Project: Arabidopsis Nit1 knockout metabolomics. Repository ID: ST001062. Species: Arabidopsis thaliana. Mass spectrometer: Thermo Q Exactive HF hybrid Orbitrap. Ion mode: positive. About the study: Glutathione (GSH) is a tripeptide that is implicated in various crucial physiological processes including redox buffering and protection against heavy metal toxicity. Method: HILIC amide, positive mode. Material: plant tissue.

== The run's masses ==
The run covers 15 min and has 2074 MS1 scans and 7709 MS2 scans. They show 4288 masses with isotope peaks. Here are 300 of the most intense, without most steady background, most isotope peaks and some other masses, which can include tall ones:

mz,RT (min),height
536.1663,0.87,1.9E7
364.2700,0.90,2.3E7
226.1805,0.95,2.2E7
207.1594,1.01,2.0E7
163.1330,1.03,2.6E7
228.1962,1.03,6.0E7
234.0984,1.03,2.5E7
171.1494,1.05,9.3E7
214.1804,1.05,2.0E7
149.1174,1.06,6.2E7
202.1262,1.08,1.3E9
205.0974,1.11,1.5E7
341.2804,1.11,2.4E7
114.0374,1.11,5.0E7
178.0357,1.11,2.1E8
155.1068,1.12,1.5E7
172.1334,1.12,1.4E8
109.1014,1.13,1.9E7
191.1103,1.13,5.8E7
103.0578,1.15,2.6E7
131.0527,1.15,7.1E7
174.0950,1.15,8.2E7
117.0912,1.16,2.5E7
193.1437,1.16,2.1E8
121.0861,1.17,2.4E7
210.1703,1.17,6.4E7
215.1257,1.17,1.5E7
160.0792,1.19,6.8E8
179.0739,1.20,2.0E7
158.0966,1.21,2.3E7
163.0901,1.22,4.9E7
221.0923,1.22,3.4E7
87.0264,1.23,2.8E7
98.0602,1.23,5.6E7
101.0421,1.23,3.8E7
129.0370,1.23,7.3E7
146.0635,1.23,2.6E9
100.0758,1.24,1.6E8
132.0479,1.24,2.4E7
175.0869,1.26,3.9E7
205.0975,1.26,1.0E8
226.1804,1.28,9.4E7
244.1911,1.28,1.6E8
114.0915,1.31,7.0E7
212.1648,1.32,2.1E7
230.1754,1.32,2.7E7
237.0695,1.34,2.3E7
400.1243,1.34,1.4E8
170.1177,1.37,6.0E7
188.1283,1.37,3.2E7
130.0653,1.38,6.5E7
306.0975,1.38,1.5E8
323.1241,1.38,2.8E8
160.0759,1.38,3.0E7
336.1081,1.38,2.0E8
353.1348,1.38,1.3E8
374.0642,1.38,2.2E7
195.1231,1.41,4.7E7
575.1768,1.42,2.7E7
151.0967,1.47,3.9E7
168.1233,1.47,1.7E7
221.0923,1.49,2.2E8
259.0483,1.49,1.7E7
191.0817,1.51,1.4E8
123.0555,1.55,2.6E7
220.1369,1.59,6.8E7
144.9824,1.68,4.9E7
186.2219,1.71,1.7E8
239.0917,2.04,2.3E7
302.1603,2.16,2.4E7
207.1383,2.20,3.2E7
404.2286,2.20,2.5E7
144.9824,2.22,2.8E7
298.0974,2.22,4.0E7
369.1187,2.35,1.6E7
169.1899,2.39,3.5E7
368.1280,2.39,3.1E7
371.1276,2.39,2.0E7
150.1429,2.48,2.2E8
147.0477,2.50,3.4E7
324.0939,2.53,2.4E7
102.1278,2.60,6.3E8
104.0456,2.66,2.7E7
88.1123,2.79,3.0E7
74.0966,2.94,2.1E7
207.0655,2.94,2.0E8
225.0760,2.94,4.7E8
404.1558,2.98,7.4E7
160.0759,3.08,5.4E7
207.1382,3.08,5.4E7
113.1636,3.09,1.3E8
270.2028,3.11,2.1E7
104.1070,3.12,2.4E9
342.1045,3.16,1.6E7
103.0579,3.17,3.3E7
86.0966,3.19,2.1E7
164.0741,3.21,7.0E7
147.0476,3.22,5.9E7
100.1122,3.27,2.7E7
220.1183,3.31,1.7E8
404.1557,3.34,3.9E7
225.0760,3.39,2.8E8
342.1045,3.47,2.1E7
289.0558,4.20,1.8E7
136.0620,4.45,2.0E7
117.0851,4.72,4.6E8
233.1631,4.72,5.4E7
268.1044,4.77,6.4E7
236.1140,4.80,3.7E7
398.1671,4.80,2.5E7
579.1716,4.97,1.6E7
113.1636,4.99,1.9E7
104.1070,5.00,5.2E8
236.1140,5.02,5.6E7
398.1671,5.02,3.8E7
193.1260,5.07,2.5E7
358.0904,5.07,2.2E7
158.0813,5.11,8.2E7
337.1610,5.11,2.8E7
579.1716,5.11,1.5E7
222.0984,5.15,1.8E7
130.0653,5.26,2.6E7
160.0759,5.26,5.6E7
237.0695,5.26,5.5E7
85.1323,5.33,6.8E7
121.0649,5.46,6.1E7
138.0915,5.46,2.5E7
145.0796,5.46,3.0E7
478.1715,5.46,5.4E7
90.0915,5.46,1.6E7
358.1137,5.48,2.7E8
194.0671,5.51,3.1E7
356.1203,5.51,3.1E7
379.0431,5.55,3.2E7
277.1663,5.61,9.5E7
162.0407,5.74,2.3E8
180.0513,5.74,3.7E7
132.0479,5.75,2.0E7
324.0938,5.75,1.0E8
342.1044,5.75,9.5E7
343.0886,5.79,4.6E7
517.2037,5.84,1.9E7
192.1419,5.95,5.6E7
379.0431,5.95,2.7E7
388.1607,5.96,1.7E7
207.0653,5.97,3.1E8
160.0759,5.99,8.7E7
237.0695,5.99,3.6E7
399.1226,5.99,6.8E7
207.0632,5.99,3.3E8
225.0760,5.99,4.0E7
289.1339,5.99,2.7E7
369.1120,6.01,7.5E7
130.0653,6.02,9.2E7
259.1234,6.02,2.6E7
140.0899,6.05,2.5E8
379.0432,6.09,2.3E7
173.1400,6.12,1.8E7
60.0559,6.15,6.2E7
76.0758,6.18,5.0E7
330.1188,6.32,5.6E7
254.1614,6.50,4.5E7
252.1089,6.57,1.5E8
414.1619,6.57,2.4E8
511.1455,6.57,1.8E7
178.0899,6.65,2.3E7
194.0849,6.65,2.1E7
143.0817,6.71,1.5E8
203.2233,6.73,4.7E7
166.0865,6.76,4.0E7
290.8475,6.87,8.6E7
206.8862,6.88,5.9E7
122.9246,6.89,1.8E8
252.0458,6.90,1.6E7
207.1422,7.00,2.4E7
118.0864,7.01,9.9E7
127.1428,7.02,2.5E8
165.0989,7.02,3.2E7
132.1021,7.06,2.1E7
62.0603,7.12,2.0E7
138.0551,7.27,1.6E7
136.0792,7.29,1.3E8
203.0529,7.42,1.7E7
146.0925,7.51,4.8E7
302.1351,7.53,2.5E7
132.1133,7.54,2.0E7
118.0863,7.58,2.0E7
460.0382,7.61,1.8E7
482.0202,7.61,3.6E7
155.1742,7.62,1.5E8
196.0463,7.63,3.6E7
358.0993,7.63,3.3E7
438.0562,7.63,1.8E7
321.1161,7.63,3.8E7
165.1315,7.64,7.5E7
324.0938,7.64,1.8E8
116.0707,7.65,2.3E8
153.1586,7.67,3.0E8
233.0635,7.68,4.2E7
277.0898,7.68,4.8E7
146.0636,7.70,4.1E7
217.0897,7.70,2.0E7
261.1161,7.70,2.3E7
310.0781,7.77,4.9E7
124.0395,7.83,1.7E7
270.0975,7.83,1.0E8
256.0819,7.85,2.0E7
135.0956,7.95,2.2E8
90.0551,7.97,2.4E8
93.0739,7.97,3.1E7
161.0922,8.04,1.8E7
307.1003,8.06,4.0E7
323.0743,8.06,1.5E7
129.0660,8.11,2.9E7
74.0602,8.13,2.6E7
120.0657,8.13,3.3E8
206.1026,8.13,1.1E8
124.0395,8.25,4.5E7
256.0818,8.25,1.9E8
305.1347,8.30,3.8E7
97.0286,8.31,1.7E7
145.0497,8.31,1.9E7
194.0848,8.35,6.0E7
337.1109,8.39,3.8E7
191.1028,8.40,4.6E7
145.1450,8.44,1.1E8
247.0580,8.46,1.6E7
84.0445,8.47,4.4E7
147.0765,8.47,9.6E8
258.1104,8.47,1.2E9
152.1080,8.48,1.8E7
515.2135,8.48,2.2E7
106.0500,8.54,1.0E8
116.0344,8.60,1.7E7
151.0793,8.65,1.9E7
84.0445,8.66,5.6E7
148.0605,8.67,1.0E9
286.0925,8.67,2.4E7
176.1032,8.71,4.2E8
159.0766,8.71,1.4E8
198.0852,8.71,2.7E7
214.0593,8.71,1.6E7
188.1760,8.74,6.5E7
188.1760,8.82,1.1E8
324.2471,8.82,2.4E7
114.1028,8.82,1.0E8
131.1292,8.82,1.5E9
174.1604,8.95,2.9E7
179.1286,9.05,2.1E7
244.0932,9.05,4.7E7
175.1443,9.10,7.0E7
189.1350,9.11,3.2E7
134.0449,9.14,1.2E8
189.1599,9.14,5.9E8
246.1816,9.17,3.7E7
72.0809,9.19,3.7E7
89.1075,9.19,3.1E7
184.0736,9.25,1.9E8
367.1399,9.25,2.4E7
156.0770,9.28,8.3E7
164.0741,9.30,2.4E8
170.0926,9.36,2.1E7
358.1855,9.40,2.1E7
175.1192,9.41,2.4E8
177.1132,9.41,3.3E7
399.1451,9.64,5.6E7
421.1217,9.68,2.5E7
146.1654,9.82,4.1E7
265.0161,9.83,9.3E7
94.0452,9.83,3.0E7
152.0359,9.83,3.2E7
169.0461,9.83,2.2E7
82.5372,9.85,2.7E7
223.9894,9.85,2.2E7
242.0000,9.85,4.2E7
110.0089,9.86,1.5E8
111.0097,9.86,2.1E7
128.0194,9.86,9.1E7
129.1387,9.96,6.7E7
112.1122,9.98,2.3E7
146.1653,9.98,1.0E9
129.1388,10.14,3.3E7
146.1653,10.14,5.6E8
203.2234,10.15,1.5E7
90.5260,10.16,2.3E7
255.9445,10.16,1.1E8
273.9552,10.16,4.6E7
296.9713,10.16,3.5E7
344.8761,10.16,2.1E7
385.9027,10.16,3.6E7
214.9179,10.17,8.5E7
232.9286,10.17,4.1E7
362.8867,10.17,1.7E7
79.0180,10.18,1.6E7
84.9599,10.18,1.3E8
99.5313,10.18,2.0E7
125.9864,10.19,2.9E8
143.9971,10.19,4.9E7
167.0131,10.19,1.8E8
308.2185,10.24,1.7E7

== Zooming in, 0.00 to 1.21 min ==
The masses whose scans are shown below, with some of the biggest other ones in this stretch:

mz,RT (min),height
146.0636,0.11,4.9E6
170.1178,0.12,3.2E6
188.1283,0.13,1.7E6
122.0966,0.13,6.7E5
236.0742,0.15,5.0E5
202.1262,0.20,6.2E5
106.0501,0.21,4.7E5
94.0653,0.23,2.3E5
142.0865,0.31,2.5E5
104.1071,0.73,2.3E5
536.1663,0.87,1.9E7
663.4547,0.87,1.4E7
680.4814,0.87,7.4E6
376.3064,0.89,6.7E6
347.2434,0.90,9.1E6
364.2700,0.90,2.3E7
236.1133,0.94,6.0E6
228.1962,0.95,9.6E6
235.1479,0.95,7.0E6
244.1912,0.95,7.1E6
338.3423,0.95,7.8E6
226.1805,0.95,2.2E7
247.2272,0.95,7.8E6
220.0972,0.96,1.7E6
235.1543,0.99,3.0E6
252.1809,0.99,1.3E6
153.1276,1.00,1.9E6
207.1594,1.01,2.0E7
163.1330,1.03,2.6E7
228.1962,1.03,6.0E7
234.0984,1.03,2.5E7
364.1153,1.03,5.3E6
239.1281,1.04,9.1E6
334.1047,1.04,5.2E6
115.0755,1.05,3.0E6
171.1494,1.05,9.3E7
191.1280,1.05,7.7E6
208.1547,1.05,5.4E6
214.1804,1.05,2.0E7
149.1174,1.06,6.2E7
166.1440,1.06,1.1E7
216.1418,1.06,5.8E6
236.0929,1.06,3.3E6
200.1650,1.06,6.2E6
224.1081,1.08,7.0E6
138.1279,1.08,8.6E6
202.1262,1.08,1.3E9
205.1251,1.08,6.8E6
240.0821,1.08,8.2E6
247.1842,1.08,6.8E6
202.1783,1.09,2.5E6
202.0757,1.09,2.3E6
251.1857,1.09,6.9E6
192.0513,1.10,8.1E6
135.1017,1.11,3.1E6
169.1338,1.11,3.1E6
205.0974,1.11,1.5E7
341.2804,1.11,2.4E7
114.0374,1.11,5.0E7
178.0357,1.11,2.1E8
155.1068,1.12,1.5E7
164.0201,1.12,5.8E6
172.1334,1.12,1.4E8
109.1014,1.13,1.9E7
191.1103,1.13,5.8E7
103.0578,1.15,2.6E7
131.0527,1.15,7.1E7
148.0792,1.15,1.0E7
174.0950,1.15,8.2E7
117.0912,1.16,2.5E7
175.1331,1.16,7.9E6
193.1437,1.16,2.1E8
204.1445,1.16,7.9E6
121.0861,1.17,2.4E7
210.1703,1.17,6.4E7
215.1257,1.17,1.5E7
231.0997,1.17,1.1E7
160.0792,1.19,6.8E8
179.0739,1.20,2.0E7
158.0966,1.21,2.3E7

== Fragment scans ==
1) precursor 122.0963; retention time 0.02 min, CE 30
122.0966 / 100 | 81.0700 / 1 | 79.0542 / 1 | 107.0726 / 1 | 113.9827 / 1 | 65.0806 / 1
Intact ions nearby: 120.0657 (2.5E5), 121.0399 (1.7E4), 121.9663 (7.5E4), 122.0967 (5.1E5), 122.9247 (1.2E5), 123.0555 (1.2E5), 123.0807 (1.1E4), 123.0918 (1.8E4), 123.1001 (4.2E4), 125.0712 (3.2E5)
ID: Composition C8H12N+; not identified further.
Peaks:
  79.0542: C6H7+
  81.0700: C6H9+
  107.0726: C7H9N+•
  122.0966: C8H12N+ precursor

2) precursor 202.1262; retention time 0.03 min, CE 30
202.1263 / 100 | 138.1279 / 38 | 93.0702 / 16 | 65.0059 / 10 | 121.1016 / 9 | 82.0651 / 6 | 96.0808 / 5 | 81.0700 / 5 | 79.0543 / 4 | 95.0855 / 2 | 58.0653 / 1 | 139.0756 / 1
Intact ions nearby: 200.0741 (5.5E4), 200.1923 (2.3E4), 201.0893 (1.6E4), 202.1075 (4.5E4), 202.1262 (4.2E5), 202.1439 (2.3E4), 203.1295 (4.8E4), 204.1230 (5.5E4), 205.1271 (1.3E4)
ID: [M+H]+ of 9-methanesulfinylnonanenitrile (C10H19NOS); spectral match. CS(=O)CCCCCCCCC#N Regioisomers cannot be ruled out by MS2.
Peaks:
  79.0543: C6H7+
  81.0700: C6H9+
  82.0651: C5H8N+ from *CCCCC#N
  93.0702: C7H9+
  95.0855: C7H11+
  96.0808: C6H10N+ from *CCCCCC#N
  121.1016: C9H13+
  138.1279: C9H16N+ from *CCCCCCCCC#N
  202.1263: C10H20NOS+ precursor

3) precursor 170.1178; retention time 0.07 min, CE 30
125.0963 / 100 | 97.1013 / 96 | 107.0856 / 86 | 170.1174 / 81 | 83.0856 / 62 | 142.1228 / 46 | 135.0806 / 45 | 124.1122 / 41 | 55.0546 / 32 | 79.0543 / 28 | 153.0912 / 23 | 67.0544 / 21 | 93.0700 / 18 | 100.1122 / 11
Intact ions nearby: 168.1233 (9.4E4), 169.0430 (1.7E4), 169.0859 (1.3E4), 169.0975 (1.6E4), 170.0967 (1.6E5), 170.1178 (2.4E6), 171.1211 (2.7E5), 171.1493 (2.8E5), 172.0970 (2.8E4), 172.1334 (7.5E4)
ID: Composition C9H16NO2+; not identified further.
Peaks:
  55.0546: C4H7+
  67.0544: C5H7+
  79.0543: C6H7+
  83.0856: C6H11+
  93.0700: C7H9+
  97.1013: C7H13+
  100.1122: C6H14N+
  107.0856: C8H11+
  124.1122: C8H14N+
  125.0963: C8H13O+
  135.0806: C9H11O+
  142.1228: C8H16NO+
  153.0912: C9H13O2+
  170.1174: C9H16NO2+ precursor

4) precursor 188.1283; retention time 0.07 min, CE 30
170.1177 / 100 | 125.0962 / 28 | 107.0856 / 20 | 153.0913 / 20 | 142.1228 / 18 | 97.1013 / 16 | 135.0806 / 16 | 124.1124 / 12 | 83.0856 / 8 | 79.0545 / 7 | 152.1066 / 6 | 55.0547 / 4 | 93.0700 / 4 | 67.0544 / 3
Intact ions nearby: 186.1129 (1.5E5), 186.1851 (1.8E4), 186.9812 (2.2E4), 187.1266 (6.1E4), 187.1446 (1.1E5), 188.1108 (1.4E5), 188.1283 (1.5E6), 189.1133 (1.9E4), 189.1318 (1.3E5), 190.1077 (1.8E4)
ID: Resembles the [M+H]+ spectrum of Azelaic acid (O=C(O)CCCCCCCC(=O)O, m/z 189.1121); the precursor differs by +HN -O. (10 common, 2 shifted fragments) Likely C9H17NO3, observed as [M+H]+. Most simply O replaced by NH (such as acid to amide), position undetermined. The scaffold is a hypothesis.
Peaks:
  55.0547: C4H7+
  67.0544: C5H7+
  79.0545: C6H7+
  83.0856: C6H11+
  93.0700: C7H9+
  97.1013: C7H13+
  107.0856: C8H11+
  124.1124: C8H14N+
  125.0962: C8H13O+
  135.0806: C9H11O+
  142.1228: C8H16NO+
  152.1066: C9H14NO+
  153.0913: C9H13O2+
  170.1177: C9H16NO2+

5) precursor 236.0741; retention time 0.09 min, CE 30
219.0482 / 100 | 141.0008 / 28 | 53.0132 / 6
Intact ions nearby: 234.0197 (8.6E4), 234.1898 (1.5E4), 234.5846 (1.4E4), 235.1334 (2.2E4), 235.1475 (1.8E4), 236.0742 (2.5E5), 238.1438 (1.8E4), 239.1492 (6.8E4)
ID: Composition C12H14NO2S+; not identified further.
Peaks:
  141.0008: C6H5O2S+
  219.0482: C12H11O2S+

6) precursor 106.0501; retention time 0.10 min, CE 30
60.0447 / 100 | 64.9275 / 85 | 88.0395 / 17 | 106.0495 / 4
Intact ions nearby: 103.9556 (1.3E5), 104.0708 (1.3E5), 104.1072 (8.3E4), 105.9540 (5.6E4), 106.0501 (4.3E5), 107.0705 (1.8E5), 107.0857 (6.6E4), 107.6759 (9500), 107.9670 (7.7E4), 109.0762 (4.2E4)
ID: Ion C3H8NO3+, likely [M+H]+ of C3H7NO3; structure open. Class: Carboxylic acids and derivatives.
Chance of each structure for C3H7NO3 [M+H]+:
  SERINE, NC(CO)C(=O)O: 0.40
  none of these: 0.60
Peaks:
  60.0447: C2H6NO+
  88.0395: C3H6NO2+
  106.0495: C3H8NO3+ precursor

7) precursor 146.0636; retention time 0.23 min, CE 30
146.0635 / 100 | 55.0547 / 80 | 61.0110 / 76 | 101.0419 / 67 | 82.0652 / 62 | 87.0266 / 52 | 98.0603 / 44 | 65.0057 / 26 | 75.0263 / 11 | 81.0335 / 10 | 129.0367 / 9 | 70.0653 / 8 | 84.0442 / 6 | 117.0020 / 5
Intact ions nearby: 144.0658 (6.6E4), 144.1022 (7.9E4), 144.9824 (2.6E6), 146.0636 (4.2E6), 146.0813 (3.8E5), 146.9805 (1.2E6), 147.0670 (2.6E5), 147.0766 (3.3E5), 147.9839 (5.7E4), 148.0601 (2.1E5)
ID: Composition C6H12NOS+; not identified further. Class: Sulfoxides.
Peaks:
  55.0547: C4H7+
  61.0110: C2H5S+
  65.0057: CH5OS+
  70.0653: C4H8N+
  75.0263: C3H7S+
  81.0335: C5H5O+
  82.0652: C5H8N+
  84.0442: C4H6NO+
  87.0266: C4H7S+
  98.0603: C5H8NO+
  101.0419: C5H9S+
  129.0367: C6H9OS+
  146.0635: C6H12NOS+ precursor

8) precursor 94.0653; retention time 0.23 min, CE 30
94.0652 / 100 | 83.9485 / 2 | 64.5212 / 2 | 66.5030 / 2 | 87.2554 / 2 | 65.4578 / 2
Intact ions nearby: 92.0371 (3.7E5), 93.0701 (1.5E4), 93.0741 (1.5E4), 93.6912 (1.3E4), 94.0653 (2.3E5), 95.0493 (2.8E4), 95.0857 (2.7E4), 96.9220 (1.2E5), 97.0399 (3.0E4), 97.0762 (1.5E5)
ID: Composition C6H8N+; not identified further. Another ion of the same compound would help confirm this.

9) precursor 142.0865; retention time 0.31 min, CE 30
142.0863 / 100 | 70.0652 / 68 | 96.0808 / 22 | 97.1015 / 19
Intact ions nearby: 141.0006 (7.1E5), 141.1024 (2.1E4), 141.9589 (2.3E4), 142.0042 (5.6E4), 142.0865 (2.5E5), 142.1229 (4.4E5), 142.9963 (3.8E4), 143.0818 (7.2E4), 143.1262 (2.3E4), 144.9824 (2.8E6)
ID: Composition C7H12NO2+; not identified further.
Peaks:
  70.0652: C4H8N+
  96.0808: C6H10N+
  142.0863: C7H12NO2+ precursor

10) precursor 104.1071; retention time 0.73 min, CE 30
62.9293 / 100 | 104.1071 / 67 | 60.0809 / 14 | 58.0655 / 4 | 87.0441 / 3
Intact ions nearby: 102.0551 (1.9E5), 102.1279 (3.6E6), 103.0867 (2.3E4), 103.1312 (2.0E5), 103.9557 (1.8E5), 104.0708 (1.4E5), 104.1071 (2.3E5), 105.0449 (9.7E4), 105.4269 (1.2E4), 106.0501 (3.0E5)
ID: Composition C5H14NO+; not identified further. Much of the strong signal is not assigned to this ion. The spectrum may be mixed.

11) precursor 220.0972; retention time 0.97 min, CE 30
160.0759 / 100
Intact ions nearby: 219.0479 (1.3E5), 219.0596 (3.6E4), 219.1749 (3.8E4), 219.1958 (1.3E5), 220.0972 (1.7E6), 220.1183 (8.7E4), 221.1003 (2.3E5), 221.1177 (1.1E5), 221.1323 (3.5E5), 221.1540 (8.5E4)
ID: Composition C12H14NO3+; not identified further.
Peaks:
  160.0759: C10H10NO+

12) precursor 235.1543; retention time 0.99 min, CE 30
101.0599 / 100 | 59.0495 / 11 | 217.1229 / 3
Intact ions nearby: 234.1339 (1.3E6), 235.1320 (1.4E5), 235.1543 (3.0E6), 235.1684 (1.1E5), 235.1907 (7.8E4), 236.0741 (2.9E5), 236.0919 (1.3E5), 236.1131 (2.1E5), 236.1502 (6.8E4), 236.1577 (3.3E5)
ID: Ion C11H23O5+, likely [M+H]+ of C11H22O5; structure open.
Peaks:
  59.0495: C3H7O+
  101.0599: C5H9O2+

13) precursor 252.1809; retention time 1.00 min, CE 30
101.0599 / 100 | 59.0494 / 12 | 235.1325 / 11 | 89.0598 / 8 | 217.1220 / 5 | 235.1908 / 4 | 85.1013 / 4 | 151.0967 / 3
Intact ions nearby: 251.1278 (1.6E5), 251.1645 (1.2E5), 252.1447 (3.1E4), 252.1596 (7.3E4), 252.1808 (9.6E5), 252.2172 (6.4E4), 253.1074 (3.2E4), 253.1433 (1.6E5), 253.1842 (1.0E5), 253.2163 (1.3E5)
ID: Comes out with scan 12, and together they fit one molecule, C11H22O5, as [M+H]+ there and [M+NH4]+ here. So this ion is probably C11H26NO5+.
Chance of each structure for C11H22O5 [M+NH4]+:
  methyl 4-[3-(2-methoxyethoxy)propoxy]butanoate, COCCOCCCOCCCC(=O)OC: 0.12
  none of these: 0.88
Peaks:
  59.0494: C3H7O+
  89.0598: C4H9O2+
  101.0599: C5H9O2+

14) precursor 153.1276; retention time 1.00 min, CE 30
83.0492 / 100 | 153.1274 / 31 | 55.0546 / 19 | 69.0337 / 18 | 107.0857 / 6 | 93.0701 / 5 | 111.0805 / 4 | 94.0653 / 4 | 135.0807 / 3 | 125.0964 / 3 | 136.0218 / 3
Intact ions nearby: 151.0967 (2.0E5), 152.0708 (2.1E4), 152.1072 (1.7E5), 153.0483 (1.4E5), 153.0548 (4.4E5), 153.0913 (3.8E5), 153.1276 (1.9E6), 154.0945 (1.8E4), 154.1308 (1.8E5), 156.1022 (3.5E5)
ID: Composition C10H17O+; not identified further.
Peaks:
  55.0546: C4H7+
  69.0337: C4H5O+
  83.0492: C5H7O+
  93.0701: C7H9+
  107.0857: C8H11+
  111.0805: C7H11O+
  153.1274: C10H17O+ precursor

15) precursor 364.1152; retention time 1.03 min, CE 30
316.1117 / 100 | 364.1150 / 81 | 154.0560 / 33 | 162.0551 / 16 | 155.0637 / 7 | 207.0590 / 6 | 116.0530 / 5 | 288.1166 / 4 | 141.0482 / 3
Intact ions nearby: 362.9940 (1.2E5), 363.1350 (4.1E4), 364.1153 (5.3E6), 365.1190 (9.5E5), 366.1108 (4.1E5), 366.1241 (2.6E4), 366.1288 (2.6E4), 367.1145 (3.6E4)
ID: Ion C17H22N3O2S2+, likely [M+H]+ of C17H21N3O2S2; structure open.
Peaks:
  116.0530: C5H10NS+
  154.0560: C7H10N2S+•
  155.0637: C7H11N2S+
  162.0551: C9H8NO2+
  207.0590: C10H11N2OS+
  316.1117: C16H18N3O2S+
  364.1150: C17H22N3O2S2+ precursor

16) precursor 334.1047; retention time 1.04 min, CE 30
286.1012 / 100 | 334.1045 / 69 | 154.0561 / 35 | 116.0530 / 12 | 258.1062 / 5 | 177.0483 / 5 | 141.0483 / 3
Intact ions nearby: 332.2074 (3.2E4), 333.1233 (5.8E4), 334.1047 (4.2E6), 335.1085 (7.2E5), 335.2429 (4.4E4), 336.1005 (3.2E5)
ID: Ion C16H20N3OS2+, likely [M+H]+ of C16H19N3OS2; structure open.
Peaks:
  116.0530: C5H10NS+
  154.0561: C7H10N2S+•
  177.0483: C9H9N2S+
  258.1062: C14H16N3S+
  286.1012: C15H16N3OS+
  334.1045: C16H20N3OS2+ precursor

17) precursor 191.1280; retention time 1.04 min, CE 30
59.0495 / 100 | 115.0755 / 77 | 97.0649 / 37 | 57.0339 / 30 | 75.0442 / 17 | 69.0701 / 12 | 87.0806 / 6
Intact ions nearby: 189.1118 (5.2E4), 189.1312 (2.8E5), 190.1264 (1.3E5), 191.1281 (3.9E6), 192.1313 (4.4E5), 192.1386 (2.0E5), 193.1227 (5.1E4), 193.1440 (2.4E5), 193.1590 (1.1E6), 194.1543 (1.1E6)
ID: Ion C9H19O4+, likely [M+H]+ of C9H18O4; structure open.
Peaks:
  57.0339: C3H5O+
  59.0495: C3H7O+
  69.0701: C5H9+
  75.0442: C3H7O2+
  87.0806: C5H11O+
  97.0649: C6H9O+
  115.0755: C6H11O2+

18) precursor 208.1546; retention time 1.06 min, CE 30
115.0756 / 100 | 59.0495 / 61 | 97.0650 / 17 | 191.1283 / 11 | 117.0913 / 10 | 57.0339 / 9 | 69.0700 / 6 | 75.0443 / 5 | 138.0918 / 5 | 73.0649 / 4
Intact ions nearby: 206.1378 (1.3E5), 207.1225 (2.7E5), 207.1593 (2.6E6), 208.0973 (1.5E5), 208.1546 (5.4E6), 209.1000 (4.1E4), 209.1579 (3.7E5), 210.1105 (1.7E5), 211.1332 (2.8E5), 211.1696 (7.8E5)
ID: Elutes with scan 17, and together they fit one molecule, C9H18O4, as [M+H]+ there and [M+NH4]+ here. That would make the ion C9H22NO4+.
Peaks:
  57.0339: C3H5O+
  59.0495: C3H7O+
  69.0700: C5H9+
  75.0443: C3H7O2+
  97.0650: C6H9O+
  115.0756: C6H11O2+
  117.0913: C6H13O2+
  191.1283: C9H19O4+

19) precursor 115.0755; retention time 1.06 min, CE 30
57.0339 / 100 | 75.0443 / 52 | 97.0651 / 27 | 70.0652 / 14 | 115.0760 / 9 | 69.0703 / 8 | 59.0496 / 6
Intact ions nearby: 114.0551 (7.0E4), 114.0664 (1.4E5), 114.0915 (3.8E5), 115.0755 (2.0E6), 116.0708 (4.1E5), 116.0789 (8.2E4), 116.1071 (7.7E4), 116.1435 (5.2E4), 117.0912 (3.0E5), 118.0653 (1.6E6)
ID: Comes out with scan 17, which has this ion among its fragments, so it may be a piece formed before the scan. Without that clue: The ion is best explained as C6H11O2+.
Peaks:
  57.0339: C3H5O+
  59.0496: C3H7O+
  69.0703: C5H9+
  75.0443: C3H7O2+
  97.0651: C6H9O+
  115.0760: C6H11O2+ precursor

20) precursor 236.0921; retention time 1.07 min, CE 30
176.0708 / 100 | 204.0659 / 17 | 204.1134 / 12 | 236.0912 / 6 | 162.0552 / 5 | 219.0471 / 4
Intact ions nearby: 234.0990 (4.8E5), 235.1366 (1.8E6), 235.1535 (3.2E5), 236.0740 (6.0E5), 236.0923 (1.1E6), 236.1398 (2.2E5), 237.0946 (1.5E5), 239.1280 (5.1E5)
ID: Ion C12H14NO4+, likely [M+H]+ of C12H13NO4; structure open.
Peaks:
  162.0552: C9H8NO2+
  176.0708: C10H10NO2+
  204.0659: C11H10NO3+
  236.0912: C12H14NO4+ precursor

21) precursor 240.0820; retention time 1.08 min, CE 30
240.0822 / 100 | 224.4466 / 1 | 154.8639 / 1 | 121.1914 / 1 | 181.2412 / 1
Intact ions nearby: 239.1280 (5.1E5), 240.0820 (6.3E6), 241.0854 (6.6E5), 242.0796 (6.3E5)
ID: Composition C10H19KNOS+; not identified further. Another ion of the same compound would help confirm this.

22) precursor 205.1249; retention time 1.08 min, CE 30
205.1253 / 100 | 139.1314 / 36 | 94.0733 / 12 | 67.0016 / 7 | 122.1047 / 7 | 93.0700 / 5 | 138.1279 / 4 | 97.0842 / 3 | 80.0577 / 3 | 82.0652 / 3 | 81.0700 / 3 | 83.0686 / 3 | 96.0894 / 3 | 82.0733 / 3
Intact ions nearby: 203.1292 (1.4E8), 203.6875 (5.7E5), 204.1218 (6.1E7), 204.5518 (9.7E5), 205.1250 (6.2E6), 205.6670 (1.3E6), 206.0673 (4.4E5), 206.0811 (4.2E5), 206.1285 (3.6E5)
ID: No formula scored well. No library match.

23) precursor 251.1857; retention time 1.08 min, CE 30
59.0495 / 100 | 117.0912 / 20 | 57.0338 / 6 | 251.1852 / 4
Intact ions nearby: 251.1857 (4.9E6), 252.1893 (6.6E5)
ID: [M+H]+ of C12H26O5; best candidate, uncertain: Tetrapropylene glycol, CC(O)COC(C)COC(C)COC(C)CO. Class: Organooxygen compounds.
Chance of each structure for C12H26O5 [M+H]+:
  Tetrapropylene glycol, CC(O)COC(C)COC(C)COC(C)CO: 0.54
  CC(O)COCC(C)OC(C)COCC(C)O: 0.07
  1-[2-[2-(2-hydroxypropoxy)propoxy]propoxy]propan-2-ol, CC(O)COCC(C)OCC(C)OCC(C)O: 0.06
  3-[3-[3-(3-hydroxypropoxy)propoxy]propoxy]propan-1-ol, OCCCOCCCOCCCOCCCO: 0.04
  none of these: 0.29
Peaks:
  57.0338: C3H5O+
  59.0495: C3H7O+
  117.0912: C6H13O2+
  251.1852: C12H27O5+ precursor

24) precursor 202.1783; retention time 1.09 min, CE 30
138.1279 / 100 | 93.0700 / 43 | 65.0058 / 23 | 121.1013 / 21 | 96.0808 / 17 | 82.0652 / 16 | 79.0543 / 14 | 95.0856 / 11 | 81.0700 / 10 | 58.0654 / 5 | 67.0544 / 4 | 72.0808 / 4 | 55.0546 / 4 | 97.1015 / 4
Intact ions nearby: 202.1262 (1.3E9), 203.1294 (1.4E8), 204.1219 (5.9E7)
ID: No formula scored well. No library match. The spectrum may be mixed.

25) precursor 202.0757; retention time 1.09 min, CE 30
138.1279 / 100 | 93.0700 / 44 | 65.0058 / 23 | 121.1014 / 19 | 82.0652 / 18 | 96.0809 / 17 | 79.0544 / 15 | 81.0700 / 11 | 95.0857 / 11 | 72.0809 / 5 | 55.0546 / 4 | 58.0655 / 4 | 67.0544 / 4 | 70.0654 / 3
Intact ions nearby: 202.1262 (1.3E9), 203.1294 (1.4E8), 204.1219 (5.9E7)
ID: Small ions: 96.0809 C6H10N+, 95.0857 C7H11+, 93.0700 C7H9+, 82.0652 C5H8N+, 81.0700 C6H9+, 79.0544 C6H7+. No formula scored well. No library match. The spectrum may be mixed.

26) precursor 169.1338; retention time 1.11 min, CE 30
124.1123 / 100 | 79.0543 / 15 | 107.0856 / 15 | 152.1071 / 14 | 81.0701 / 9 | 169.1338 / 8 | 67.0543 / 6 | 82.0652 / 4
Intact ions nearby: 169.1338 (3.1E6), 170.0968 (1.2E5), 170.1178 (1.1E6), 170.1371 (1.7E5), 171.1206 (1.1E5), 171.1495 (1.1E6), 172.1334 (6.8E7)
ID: Composition C9H17N2O+; not identified further.
Peaks:
  67.0543: C5H7+
  79.0543: C6H7+
  81.0701: C6H9+
  82.0652: C5H8N+
  107.0856: C8H11+
  124.1123: C8H14N+
  152.1071: C9H14NO+
  169.1338: C9H17N2O+ precursor

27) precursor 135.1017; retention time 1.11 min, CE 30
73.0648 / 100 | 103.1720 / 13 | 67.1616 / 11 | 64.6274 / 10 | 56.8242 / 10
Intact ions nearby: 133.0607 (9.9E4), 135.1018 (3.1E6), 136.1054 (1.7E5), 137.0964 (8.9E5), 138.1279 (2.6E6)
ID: Ion C6H15O3+, likely [M+H]+ of C6H14O3; structure open. Class: Organooxygen compounds. This scan alone may not settle the call.
Chance of each structure for C6H14O3 [M+H]+:
  2-(2-Ethoxyethoxy)ethanol, CCOCCOCCO: 0.31
  none of these: 0.69
Peaks:
  73.0648: C4H9O+

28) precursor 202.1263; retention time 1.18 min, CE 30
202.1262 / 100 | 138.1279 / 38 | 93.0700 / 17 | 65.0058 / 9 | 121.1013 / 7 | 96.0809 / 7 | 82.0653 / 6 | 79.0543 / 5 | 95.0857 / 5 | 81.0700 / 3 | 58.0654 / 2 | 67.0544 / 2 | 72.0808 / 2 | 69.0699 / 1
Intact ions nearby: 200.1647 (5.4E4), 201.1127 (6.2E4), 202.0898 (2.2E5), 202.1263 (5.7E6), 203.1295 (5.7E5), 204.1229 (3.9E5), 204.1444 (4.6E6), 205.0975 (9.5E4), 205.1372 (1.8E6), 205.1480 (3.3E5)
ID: Elutes with scan 21, and the two masses fit one molecule, C10H19NOS, as [M+K]+ there and [M+H]+ here. C10H19NOS, seen as [M+H]+. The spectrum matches 9-methanesulfinylnonanenitrile, CS(=O)CCCCCCCCC#N (MSI level 2).
Peaks:
  79.0543: C6H7+
  81.0700: C6H9+
  82.0653: C5H8N+ from *CCCCC#N
  93.0700: C7H9+
  95.0857: C7H11+
  96.0809: C6H10N+ from *CCCCCC#N
  121.1013: C9H13+
  138.1279: C9H16N+ from *CCCCCCCCC#N
  202.1262: C10H20NOS+ precursor

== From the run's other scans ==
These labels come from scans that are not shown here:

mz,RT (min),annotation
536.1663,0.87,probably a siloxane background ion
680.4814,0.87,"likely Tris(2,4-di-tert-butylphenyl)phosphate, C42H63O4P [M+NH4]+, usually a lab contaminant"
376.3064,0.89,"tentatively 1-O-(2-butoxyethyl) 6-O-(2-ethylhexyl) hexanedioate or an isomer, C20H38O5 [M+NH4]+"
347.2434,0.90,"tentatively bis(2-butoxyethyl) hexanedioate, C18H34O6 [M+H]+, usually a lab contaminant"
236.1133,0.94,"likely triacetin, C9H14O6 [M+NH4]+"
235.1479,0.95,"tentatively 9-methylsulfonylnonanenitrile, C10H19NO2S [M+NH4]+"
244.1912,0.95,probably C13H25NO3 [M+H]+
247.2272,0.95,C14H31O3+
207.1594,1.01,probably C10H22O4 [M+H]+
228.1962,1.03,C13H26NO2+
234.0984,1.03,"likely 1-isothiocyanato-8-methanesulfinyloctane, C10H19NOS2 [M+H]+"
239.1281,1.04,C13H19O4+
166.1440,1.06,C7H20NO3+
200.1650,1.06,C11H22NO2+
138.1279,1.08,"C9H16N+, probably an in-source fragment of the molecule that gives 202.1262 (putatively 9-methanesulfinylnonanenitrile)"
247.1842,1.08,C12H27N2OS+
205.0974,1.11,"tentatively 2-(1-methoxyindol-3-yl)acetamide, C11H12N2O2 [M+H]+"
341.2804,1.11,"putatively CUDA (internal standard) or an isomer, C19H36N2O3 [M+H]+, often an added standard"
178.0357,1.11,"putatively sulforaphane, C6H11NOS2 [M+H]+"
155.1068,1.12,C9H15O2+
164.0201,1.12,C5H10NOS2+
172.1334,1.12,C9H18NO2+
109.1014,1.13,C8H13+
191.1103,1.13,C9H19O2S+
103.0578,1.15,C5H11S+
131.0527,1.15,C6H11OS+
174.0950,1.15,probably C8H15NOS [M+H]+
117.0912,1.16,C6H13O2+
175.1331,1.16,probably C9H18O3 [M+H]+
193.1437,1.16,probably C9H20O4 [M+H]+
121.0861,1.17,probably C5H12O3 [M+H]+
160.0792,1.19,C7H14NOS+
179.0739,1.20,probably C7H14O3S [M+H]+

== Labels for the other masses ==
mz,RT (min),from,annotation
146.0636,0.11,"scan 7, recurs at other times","C6H12NOS+ (perhaps background, or a peak's tail)"
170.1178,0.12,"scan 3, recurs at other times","C9H16NO2+ (perhaps background, or a peak's tail)"
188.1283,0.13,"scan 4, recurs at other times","probably C9H17NO3 [M+H]+ (perhaps background, or a peak's tail)"
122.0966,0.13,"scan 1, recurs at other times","C8H12N+ (perhaps background, or a peak's tail)"
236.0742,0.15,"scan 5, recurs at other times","C12H14NO2S+ (perhaps background, or a peak's tail)"
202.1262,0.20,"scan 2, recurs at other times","putatively 9-methanesulfinylnonanenitrile, C10H19NOS [M+H]+ (perhaps background, or a peak's tail)"
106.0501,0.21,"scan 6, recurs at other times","probably C3H7NO3 [M+H]+ (perhaps background, or a peak's tail)"
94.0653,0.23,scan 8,probably C6H8N+
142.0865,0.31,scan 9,C7H12NO2+
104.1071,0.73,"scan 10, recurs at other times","probably C5H14NO+ (the spectrum may be mixed) (perhaps background, or a peak's tail)"
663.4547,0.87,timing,"probably [M+H]+ of the molecule that gives 680.4814 (likely Tris(2,4-di-tert-butylphenyl)phosphate), usually a lab contaminant"
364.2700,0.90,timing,"probably [M+NH4]+ of the molecule that gives 347.2434 (tentatively bis(2-butoxyethyl) hexanedioate), usually a lab contaminant"
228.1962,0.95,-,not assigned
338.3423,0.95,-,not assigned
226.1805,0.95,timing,probably [M+H-H2O]+ of the molecule that gives 244.1912 (C13H25NO3)
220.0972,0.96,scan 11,C12H14NO3+
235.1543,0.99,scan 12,probably C11H22O5 [M+H]+
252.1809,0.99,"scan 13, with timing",probably [M+NH4]+ of the molecule that gives 235.1543 (C11H22O5)
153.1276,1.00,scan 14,C10H17O+
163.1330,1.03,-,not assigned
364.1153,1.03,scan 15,probably C17H21N3O2S2 [M+H]+
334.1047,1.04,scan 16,probably C16H19N3OS2 [M+H]+
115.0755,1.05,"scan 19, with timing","C6H11O2+, probably an in-source fragment of the molecule that gives 191.1280 (C9H18O4)"
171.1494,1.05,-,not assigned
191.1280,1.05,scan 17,probably C9H18O4 [M+H]+
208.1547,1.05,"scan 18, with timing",probably [M+NH4]+ of the molecule that gives 191.1280 (C9H18O4)
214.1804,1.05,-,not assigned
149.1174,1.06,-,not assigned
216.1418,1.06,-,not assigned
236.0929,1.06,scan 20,probably C12H13NO4 [M+H]+
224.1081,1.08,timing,probably [M+Na]+ of the molecule that gives 202.1262 (putatively 9-methanesulfinylnonanenitrile)
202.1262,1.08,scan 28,"putatively 9-methanesulfinylnonanenitrile, C10H19NOS [M+H]+"
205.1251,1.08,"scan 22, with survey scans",probably an isotope peak of 202.1262
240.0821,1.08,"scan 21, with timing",probably [M+K]+ of the molecule that gives 202.1262 (putatively 9-methanesulfinylnonanenitrile)
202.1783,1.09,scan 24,not assigned
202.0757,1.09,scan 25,not assigned
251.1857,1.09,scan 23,"tentatively Tetrapropylene glycol, C12H26O5 [M+H]+, usually a lab contaminant"
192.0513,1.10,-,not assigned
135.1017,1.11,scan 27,probably C6H14O3 [M+H]+
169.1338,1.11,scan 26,C9H17N2O+
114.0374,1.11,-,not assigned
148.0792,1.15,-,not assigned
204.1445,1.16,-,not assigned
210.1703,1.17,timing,probably [M+NH4]+ of the molecule that gives 193.1437 (C9H20O4)
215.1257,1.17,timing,probably [M+Na]+ of the molecule that gives 193.1437 (C9H20O4)
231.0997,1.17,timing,probably [M+K]+ of the molecule that gives 193.1437 (C9H20O4)
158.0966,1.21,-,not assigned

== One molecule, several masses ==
- At 0.87 min, 2 masses probably come from one molecule, likely Tris(2,4-di-tert-butylphenyl)phosphate (C42H63O4P), usually a lab contaminant: 680.4814 [M+NH4]+ and 663.4547 [M+H]+.
- At 0.90 min, 2 masses probably come from one molecule, tentatively bis(2-butoxyethyl) hexanedioate (C18H34O6), usually a lab contaminant: 347.2434 [M+H]+ and 364.2700 [M+NH4]+.
- At 0.95 min, 2 masses probably come from one molecule, C13H25NO3: 244.1912 [M+H]+ and 226.1805 [M+H-H2O]+.
- At 0.99 min, 2 masses probably come from one molecule, C11H22O5: 235.1543 [M+H]+ and 252.1809 [M+NH4]+.
- At 1.05 min, 3 masses probably come from one molecule, C9H18O4: 191.1280 [M+H]+, 208.1547 [M+NH4]+ and 115.0755 fragment.
- At 1.08 min, 4 masses probably come from one molecule, putatively 9-methanesulfinylnonanenitrile (C10H19NOS): 202.1262 [M+H]+, 224.1081 [M+Na]+, 240.0821 [M+K]+ and 138.1279 fragment.
- At 1.16 min, 4 masses probably come from one molecule, C9H20O4: 193.1437 [M+H]+, 215.1257 [M+Na]+, 210.1703 [M+NH4]+ and 231.0997 [M+K]+.